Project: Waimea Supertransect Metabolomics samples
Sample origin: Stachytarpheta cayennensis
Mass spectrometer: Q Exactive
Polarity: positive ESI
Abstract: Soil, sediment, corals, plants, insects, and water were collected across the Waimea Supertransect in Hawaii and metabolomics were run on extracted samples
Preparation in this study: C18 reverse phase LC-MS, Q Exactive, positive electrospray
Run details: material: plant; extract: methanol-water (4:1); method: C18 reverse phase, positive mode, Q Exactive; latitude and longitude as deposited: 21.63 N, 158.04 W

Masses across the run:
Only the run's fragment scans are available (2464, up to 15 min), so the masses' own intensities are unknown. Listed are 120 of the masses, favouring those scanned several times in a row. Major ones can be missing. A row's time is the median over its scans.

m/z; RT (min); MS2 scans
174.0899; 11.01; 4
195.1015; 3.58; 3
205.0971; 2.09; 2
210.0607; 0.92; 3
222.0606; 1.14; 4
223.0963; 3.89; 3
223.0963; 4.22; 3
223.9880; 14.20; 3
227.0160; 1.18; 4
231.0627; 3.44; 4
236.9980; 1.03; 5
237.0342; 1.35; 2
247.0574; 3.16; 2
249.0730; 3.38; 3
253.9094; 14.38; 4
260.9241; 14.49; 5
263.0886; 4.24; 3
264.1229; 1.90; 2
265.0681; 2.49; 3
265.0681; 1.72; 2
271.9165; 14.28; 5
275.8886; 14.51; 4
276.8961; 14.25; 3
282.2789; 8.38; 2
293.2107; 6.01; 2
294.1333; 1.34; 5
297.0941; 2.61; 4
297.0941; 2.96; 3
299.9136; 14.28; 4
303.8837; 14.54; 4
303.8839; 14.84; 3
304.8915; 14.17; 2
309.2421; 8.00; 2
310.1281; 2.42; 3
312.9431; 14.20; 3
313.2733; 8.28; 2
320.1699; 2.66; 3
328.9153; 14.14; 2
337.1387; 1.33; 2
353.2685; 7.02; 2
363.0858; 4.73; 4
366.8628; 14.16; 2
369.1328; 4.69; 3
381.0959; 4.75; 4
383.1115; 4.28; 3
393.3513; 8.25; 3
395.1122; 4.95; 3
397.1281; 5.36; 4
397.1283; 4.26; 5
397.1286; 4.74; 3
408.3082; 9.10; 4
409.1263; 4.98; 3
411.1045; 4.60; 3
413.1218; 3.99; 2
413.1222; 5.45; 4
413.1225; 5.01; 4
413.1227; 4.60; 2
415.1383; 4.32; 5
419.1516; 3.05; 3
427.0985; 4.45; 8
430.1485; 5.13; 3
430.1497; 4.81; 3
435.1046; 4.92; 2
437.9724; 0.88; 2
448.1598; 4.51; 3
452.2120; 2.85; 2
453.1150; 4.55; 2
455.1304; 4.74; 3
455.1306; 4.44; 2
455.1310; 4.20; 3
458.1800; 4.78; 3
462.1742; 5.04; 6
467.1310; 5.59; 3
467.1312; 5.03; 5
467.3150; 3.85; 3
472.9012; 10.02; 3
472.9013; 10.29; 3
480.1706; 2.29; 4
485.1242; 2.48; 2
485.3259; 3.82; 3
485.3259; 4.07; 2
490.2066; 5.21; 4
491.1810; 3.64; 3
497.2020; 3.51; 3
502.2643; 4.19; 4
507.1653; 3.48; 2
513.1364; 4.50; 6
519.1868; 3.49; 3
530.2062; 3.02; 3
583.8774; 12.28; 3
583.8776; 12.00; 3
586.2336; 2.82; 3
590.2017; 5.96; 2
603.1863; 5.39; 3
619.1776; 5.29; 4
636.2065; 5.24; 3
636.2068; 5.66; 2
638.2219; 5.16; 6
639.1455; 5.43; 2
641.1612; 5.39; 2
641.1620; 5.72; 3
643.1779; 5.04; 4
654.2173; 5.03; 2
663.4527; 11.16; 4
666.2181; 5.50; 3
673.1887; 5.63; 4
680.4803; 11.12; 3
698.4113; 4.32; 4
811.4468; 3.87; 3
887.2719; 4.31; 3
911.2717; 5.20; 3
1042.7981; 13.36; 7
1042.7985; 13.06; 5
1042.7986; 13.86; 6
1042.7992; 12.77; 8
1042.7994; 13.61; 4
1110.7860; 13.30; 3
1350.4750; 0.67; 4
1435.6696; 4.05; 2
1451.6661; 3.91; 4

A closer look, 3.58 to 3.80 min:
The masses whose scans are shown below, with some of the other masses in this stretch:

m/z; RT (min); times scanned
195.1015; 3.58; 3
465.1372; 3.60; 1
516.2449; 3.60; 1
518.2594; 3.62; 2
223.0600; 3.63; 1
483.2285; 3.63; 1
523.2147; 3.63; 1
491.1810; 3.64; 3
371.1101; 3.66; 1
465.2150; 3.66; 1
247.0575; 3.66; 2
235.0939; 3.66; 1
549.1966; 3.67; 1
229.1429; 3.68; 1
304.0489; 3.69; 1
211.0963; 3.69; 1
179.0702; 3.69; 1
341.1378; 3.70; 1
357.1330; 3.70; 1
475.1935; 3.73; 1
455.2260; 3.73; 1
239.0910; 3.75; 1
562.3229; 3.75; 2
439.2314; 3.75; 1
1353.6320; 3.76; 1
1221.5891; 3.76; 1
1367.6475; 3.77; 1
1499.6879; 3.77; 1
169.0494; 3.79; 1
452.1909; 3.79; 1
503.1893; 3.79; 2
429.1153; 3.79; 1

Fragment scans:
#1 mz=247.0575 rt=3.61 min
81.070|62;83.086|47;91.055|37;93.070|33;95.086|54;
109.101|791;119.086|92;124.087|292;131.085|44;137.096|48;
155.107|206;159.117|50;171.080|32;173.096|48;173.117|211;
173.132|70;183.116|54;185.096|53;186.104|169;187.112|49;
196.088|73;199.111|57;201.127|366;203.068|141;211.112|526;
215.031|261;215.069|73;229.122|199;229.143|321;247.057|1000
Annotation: Best ion formula, uncertain: C11H12NaO5+. A better scan would help confirm this. Much of the strong signal is not assigned to this ion.

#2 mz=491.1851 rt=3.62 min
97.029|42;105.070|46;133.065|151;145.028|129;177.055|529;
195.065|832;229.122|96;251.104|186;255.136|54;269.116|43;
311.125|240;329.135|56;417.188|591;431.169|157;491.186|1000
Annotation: Low-mass fragments fit 105.070 C8H9+, 97.029 C5H5O2+.

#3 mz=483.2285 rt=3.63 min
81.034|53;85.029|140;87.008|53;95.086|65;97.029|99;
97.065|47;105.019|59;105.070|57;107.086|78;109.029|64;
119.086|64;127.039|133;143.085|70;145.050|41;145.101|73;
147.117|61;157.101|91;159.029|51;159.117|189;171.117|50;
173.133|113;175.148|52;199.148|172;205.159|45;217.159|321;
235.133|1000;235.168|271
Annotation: Low-mass fragments fit 173.133 C13H17+, 171.117 C13H15+, 159.117 C12H15+, 157.101 C12H13+, 147.117 C11H15+, 145.101 C11H13+, 143.085 C11H11+, 127.039 C6H7O3+, 119.086 C9H11+, 109.029 C6H5O2+, 107.086 C8H11+, 105.070 C8H9+, 105.019 C3H5O4+, 97.029 C5H5O2+, 95.086 C7H11+, 87.008 C3H3O3+, 85.029 C4H5O2+, 81.034 C5H5O+. Candidate ion formulas, none certain: C27H32FN2O5+, score 0.08.

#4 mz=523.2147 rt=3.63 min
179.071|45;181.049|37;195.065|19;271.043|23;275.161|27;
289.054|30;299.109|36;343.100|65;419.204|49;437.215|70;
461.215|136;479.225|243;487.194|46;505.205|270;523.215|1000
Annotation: Best ion formula, uncertain: C24H36NaO11+.
Assigned peaks:
- m/z 523.215 C24H36NaO11+ precursor
- m/z 505.205 C24H34NaO10+ loss of H2O
- m/z 479.225 C23H36NaO9+ loss of CO2
- m/z 461.215 C23H34NaO8+ loss of CH2O3
- m/z 437.215 C21H34NaO8+ loss of C3H2O3
- m/z 419.204 C21H32NaO7+
- m/z 343.100 C13H20NaO9+
- m/z 289.054 C9H14NaO9+
- m/z 275.161 C15H24NaO3+
- m/z 271.043 C9H12NaO8+
- m/z 195.065 C10H11O4+
- m/z 181.049 C9H9O4+
- m/z 179.071 C10H11O3+

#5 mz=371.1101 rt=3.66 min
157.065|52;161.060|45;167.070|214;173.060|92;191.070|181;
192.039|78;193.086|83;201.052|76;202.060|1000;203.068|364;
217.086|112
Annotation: Best ion formula, uncertain: C18H20NaO7+.
Assigned peaks:
- m/z 217.086 C13H13O3+
- m/z 203.068 C10H12NaO3+
- m/z 202.060 C10H11NaO3+•
- m/z 201.052 C10H10NaO3+
- m/z 193.086 C11H13O3+
- m/z 191.070 C11H11O3+
- m/z 173.060 C11H9O2+
- m/z 167.070 C9H11O3+
- m/z 161.060 C10H9O2+
- m/z 157.065 C11H9O+
Candidates for C18H20O7 [M+Na]+, with the chance of each:
- COc1cc(C=CCO)ccc1OC(O)C(O)c1ccc(O)c(O)c1 (in silico) (0.12)
- other (0.88)

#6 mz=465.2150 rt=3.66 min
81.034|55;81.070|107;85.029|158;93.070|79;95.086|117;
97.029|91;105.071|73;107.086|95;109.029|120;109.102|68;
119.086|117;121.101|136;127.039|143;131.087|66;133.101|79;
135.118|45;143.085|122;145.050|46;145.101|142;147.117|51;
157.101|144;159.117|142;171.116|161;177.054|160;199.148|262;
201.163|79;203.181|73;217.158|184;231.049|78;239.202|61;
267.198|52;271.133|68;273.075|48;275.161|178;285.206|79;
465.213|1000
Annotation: Low-mass fragments fit 159.117 C12H15+, 157.101 C12H13+, 147.117 C11H15+, 145.101 C11H13+, 143.085 C11H11+, 133.101 C10H13+, 127.039 C6H7O3+, 121.101 C9H13+, 119.086 C9H11+, 109.029 C6H5O2+, 107.086 C8H11+, 97.029 C5H5O2+, 95.086 C7H11+, 93.070 C7H9+, 85.029 C4H5O2+, 81.070 C6H9+.

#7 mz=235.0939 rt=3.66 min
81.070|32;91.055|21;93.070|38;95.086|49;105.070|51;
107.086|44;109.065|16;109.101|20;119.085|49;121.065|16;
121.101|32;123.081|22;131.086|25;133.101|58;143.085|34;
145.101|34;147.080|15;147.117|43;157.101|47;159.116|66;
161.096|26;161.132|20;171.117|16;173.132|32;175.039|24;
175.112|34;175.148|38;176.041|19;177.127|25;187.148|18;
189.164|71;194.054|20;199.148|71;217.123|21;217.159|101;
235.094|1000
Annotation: Likely formula C11H16O4 ([M+Na]+, ion C11H16NaO4+).
Assigned peaks:
- m/z 235.094 C11H16NaO4+ precursor
- m/z 161.096 C11H13O+
- m/z 147.080 C10H11O+
- m/z 143.085 C11H11+
- m/z 133.101 C10H13+
- m/z 131.086 C10H11+
- m/z 123.081 C8H11O+
- m/z 121.101 C9H13+
- m/z 121.065 C8H9O+
- m/z 119.085 C9H11+
- m/z 109.101 C8H13+
- m/z 109.065 C7H9O+
- m/z 107.086 C8H11+
- m/z 105.070 C8H9+
- m/z 95.086 C7H11+
- m/z 93.070 C7H9+
- m/z 91.055 C7H7+
- m/z 81.070 C6H9+

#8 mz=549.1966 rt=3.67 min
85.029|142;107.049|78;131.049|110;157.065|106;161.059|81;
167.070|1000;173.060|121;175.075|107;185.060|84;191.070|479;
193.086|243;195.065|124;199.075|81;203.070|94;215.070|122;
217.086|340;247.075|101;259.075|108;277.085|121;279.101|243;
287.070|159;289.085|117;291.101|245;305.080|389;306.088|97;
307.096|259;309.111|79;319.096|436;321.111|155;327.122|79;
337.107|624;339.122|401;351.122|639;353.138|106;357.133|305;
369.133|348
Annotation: [M+H]+ of C27H32O12; a weak lead is COc1cc(C2Oc3c(OC)cc(C=CC=O)cc3C2COC2OC(CO)C(O)C(O)C2O)cc(OC)c1O or something close to it. Likely class: 2-arylbenzofuran flavonoids.
Assigned peaks:
- m/z 369.133 C21H21O6+
- m/z 357.133 C20H21O6+
- m/z 353.138 C21H21O5+
- m/z 351.122 C21H19O5+
- m/z 339.122 C20H19O5+
- m/z 337.107 C20H17O5+
- m/z 287.070 C19H11O3+
- m/z 279.101 C18H15O3+
- m/z 259.075 C18H11O2+
- m/z 247.075 C17H11O2+
- m/z 217.086 C13H13O3+
- m/z 215.070 C13H11O3+
- m/z 203.070 C12H11O3+
- m/z 199.075 C13H11O2+
- m/z 195.065 C10H11O4+
- m/z 193.086 C11H13O3+
- m/z 191.070 C11H11O3+
- m/z 185.060 C12H9O2+
- m/z 175.075 C11H11O2+
- m/z 173.060 C11H9O2+
- m/z 167.070 C9H11O3+
- m/z 161.059 C10H9O2+
- m/z 157.065 C11H9O+
- m/z 131.049 C9H7O+
- m/z 107.049 C7H7O+
- m/z 85.029 C4H5O2+
Candidates for C27H32O12 [M+H]+, with the chance of each:
- COc1cc(C2Oc3c(OC)cc(C=CC=O)cc3C2COC2OC(CO)C(O)C(O)C2O)cc(OC)c1O (0.29)
- other (0.71)

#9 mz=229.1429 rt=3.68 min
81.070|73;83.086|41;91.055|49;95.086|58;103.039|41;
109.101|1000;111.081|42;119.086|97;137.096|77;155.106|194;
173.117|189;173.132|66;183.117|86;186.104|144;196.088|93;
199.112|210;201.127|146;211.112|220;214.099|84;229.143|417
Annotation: Likely formula C12H20O4 ([M+H]+, ion C12H21O4+).
Assigned peaks:
- m/z 229.143 C12H21O4+ precursor
- m/z 173.117 C9H17O3+ loss of C3H4O
- m/z 155.106 C9H15O2+ loss of C3H6O2
- m/z 137.096 C9H13O+ loss of C3H8O3
- m/z 119.086 C9H11+
- m/z 111.081 C7H11O+
- m/z 109.101 C8H13+
- m/z 103.039 C4H7O3+
- m/z 95.086 C7H11+
- m/z 91.055 C7H7+
- m/z 83.086 C6H11+
- m/z 81.070 C6H9+

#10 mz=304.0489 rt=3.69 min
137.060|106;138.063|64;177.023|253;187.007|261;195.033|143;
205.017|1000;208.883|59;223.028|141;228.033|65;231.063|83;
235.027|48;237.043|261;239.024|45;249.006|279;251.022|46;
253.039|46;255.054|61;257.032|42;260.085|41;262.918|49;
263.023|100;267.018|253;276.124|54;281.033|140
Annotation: Candidate ion formulas, none certain: C11H14NO7S+, score 0.09.

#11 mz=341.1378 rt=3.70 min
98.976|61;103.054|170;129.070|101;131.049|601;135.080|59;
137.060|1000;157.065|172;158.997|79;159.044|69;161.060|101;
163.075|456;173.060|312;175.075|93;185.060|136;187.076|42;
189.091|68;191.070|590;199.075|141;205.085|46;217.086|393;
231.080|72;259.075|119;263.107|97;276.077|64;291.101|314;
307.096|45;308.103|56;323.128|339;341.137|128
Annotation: Level 3: related to the [M+H]+ ion of Cyclovalone, COc1cc(C=C2CCCC(=Cc3ccc(O)c(OC)c3)C2=O)ccc1O, with -C2H2 (-26.0157 Da). That gives C20H20O5 ([M+H]+). The formula is firmer than the structure.
Assigned peaks:
- m/z 341.137 C20H21O5+ precursor
- m/z 323.128 C20H19O4+ loss of H2O
- m/z 291.101 C19H15O3+
- m/z 263.107 C18H15O2+ loss of C2H6O3
- m/z 259.075 C18H11O2+
- m/z 231.080 C17H11O+
- m/z 217.086 C13H13O3+
- m/z 199.075 C13H11O2+
- m/z 191.070 C11H11O3+
- m/z 189.091 C12H13O2+
- m/z 187.076 C12H11O2+
- m/z 185.060 C12H9O2+
- m/z 175.075 C11H11O2+
- m/z 163.075 C10H11O2+
- m/z 161.060 C10H9O2+
- m/z 159.044 C10H7O2+
- m/z 157.065 C11H9O+
- m/z 137.060 C8H9O2+
- m/z 131.049 C9H7O+
- m/z 129.070 C10H9+
- m/z 103.054 C8H7+

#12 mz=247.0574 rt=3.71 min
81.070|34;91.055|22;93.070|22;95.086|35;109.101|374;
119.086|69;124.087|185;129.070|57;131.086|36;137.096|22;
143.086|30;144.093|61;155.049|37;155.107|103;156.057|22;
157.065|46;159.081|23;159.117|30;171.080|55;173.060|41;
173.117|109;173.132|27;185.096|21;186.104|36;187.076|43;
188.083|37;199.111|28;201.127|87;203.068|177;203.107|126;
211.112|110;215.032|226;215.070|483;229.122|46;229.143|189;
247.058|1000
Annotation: Likely formula C11H12O5 ([M+Na]+, ion C11H12NaO5+).

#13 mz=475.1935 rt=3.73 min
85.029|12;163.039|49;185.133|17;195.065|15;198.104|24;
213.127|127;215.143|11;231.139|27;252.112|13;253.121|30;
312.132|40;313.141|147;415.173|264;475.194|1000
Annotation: Likely formula C23H32O9 ([M+Na]+, ion C23H32NaO9+).
Assigned peaks:
- m/z 475.194 C23H32NaO9+ precursor
- m/z 415.173 C21H28NaO7+ loss of C2H4O2
- m/z 313.141 C17H22NaO4+
- m/z 253.121 C15H18NaO2+
- m/z 215.143 C15H19O+
- m/z 213.127 C15H17O+
- m/z 195.065 C10H11O4+
- m/z 185.133 C14H17+
- m/z 163.039 C9H7O3+
- m/z 85.029 C4H5O2+

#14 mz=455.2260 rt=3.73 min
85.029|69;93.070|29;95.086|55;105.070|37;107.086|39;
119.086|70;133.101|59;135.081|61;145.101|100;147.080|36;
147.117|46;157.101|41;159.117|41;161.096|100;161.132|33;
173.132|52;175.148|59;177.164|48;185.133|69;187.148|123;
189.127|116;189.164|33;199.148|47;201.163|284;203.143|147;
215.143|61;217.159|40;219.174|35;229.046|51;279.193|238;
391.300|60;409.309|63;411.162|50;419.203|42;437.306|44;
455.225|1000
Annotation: Likely formula C21H36O9 ([M+Na]+, ion C21H36NaO9+). A better scan would help confirm this.
Assigned peaks:
- m/z 455.225 C21H36NaO9+ precursor
- m/z 279.193 C15H28NaO3+
- m/z 219.174 C15H23O+
- m/z 217.159 C15H21O+
- m/z 215.143 C15H19O+
- m/z 203.143 C14H19O+
- m/z 201.163 C15H21+
- m/z 199.148 C15H19+
- m/z 189.164 C14H21+
- m/z 189.127 C13H17O+
- m/z 187.148 C14H19+
- m/z 185.133 C14H17+
- m/z 177.164 C13H21+
- m/z 175.148 C13H19+
- m/z 173.132 C13H17+
- m/z 161.132 C12H17+
- m/z 161.096 C11H13O+
- m/z 159.117 C12H15+
- m/z 157.101 C12H13+
- m/z 147.117 C11H15+
- m/z 147.080 C10H11O+
- m/z 145.101 C11H13+
- m/z 135.081 C9H11O+
- m/z 133.101 C10H13+
- m/z 119.086 C9H11+
- m/z 107.086 C8H11+
- m/z 105.070 C8H9+
- m/z 95.086 C7H11+
- m/z 93.070 C7H9+
- m/z 85.029 C4H5O2+

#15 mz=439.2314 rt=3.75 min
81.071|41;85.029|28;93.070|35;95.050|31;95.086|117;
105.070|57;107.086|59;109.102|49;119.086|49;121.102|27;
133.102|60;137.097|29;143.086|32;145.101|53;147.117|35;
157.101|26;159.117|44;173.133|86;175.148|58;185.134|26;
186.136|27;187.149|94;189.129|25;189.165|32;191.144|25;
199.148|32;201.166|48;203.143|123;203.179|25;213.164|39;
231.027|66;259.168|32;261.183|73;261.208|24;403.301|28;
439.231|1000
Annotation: Best ion formula, uncertain: C21H36NaO8+. A better scan would help confirm this.
Assigned peaks:
- m/z 439.231 C21H36NaO8+ precursor
- m/z 261.183 C15H26NaO2+
- m/z 213.164 C16H21+
- m/z 203.179 C15H23+
- m/z 203.143 C14H19O+
- m/z 199.148 C15H19+
- m/z 191.144 C13H19O+
- m/z 189.165 C14H21+
- m/z 187.149 C14H19+
- m/z 175.148 C13H19+
- m/z 173.133 C13H17+
- m/z 159.117 C12H15+
- m/z 157.101 C12H13+
- m/z 147.117 C11H15+
- m/z 145.101 C11H13+
- m/z 143.086 C11H11+
- m/z 137.097 C9H13O+
- m/z 133.102 C10H13+
- m/z 121.102 C9H13+
- m/z 119.086 C9H11+
- m/z 109.102 C8H13+
- m/z 107.086 C8H11+
- m/z 105.070 C8H9+
- m/z 95.086 C7H11+
- m/z 95.050 C6H7O+
- m/z 93.070 C7H9+
- m/z 85.029 C4H5O2+
- m/z 81.071 C6H9+

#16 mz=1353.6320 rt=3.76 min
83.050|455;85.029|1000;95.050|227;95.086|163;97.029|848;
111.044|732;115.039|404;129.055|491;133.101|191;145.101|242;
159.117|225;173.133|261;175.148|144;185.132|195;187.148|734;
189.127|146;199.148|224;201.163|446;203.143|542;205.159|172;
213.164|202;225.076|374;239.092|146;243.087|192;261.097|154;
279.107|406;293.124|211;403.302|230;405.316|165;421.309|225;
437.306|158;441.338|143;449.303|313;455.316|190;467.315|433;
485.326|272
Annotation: Best ion formula, uncertain: C63H101O31+.
Assigned peaks:
- m/z 485.326 C30H45O5+
- m/z 467.315 C30H43O4+
- m/z 455.316 C29H43O4+
- m/z 441.338 C29H45O3+
- m/z 437.306 C29H41O3+
- m/z 405.316 C29H41O+
- m/z 293.124 C12H21O8+
- m/z 279.107 C11H19O8+
- m/z 261.097 C11H17O7+
- m/z 243.087 C11H15O6+
- m/z 239.092 C12H15O5+
- m/z 225.076 C11H13O5+
- m/z 213.164 C16H21+
- m/z 205.159 C14H21O+
- m/z 203.143 C14H19O+
- m/z 201.163 C15H21+
- m/z 199.148 C15H19+
- m/z 189.127 C13H17O+
- m/z 187.148 C14H19+
- m/z 185.132 C14H17+
- m/z 175.148 C13H19+
- m/z 173.133 C13H17+
- m/z 159.117 C12H15+
- m/z 145.101 C11H13+
- m/z 133.101 C10H13+
- m/z 129.055 C6H9O3+
- m/z 115.039 C5H7O3+
- m/z 111.044 C6H7O2+
- m/z 97.029 C5H5O2+
- m/z 95.086 C7H11+
- m/z 95.050 C6H7O+
- m/z 85.029 C4H5O2+
- m/z 83.050 C5H7O+

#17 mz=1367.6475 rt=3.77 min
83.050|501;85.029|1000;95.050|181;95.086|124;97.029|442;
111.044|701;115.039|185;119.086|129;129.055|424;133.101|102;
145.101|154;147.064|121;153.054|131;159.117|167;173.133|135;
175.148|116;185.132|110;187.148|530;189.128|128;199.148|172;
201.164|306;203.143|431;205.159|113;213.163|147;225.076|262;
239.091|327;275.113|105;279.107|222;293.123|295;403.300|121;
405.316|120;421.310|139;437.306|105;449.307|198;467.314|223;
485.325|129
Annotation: Best ion formula, uncertain: C64H103O31+.
Assigned peaks:
- m/z 449.307 C30H41O3+
- m/z 437.306 C29H41O3+
- m/z 421.310 C29H41O2+
- m/z 405.316 C29H41O+
- m/z 403.300 C29H39O+
- m/z 293.123 C12H21O8+
- m/z 279.107 C11H19O8+
- m/z 275.113 C12H19O7+
- m/z 239.091 C12H15O5+
- m/z 225.076 C11H13O5+
- m/z 205.159 C14H21O+
- m/z 203.143 C14H19O+
- m/z 201.164 C15H21+
- m/z 199.148 C15H19+
- m/z 189.128 C13H17O+
- m/z 187.148 C14H19+
- m/z 185.132 C14H17+
- m/z 175.148 C13H19+
- m/z 173.133 C13H17+
- m/z 159.117 C12H15+
- m/z 153.054 C8H9O3+
- m/z 147.064 C6H11O4+
- m/z 145.101 C11H13+
- m/z 133.101 C10H13+
- m/z 129.055 C6H9O3+
- m/z 119.086 C9H11+
- m/z 115.039 C5H7O3+
- m/z 111.044 C6H7O2+
- m/z 97.029 C5H5O2+
- m/z 95.086 C7H11+
- m/z 95.050 C6H7O+
- m/z 85.029 C4H5O2+
- m/z 83.050 C5H7O+

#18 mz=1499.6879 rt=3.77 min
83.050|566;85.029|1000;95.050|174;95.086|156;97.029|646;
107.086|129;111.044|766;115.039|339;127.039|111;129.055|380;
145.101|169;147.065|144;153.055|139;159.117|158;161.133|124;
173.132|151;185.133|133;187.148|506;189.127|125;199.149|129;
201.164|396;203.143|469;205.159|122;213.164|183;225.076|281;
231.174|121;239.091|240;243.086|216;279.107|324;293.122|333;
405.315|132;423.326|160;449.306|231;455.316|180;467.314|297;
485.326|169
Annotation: Low-mass fragments fit 173.132 C13H17+, 161.133 C12H17+, 159.117 C12H15+, 153.055 C8H9O3+, 145.101 C11H13+, 129.055 C6H9O3+, 127.039 C6H7O3+, 115.039 C5H7O3+, 111.044 C6H7O2+, 107.086 C8H11+, 97.029 C5H5O2+, 95.086 C7H11+, 95.050 C6H7O+, 85.029 C4H5O2+, 83.050 C5H7O+.

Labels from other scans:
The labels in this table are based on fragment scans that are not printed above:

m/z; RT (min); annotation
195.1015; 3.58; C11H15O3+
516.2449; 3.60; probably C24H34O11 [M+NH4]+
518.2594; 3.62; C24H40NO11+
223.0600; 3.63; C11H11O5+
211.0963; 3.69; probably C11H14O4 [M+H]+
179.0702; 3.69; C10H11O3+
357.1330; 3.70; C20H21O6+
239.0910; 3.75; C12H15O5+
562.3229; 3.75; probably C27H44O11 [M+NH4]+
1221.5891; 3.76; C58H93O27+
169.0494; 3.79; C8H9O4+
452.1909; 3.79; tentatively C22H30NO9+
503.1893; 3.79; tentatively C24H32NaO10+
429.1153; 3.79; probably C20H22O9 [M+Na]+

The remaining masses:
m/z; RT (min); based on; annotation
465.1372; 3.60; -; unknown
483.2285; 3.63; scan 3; unknown
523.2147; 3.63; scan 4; tentatively C24H36NaO11+
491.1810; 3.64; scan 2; unknown
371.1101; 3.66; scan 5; tentatively C18H20NaO7+
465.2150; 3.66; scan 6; unknown
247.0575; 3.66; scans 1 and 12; probably C11H12O5 [M+Na]+
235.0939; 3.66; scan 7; probably C11H16O4 [M+Na]+
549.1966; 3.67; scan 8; tentatively COc1cc(C2Oc3c(OC)cc(C=CC=O)cc3C2COC2OC(CO)C(O)C(O)C2O)cc(OC)c1O or an isomer, C27H32O12 [M+H]+
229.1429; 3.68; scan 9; probably C12H20O4 [M+H]+
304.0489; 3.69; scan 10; unknown
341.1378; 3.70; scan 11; probably C20H20O5 [M+H]+
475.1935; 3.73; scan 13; probably C23H32O9 [M+Na]+
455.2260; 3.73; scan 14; probably C21H36O9 [M+Na]+
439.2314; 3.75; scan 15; tentatively C21H36NaO8+
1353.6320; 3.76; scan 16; tentatively C63H101O31+
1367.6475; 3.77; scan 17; tentatively C64H103O31+
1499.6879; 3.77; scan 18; unknown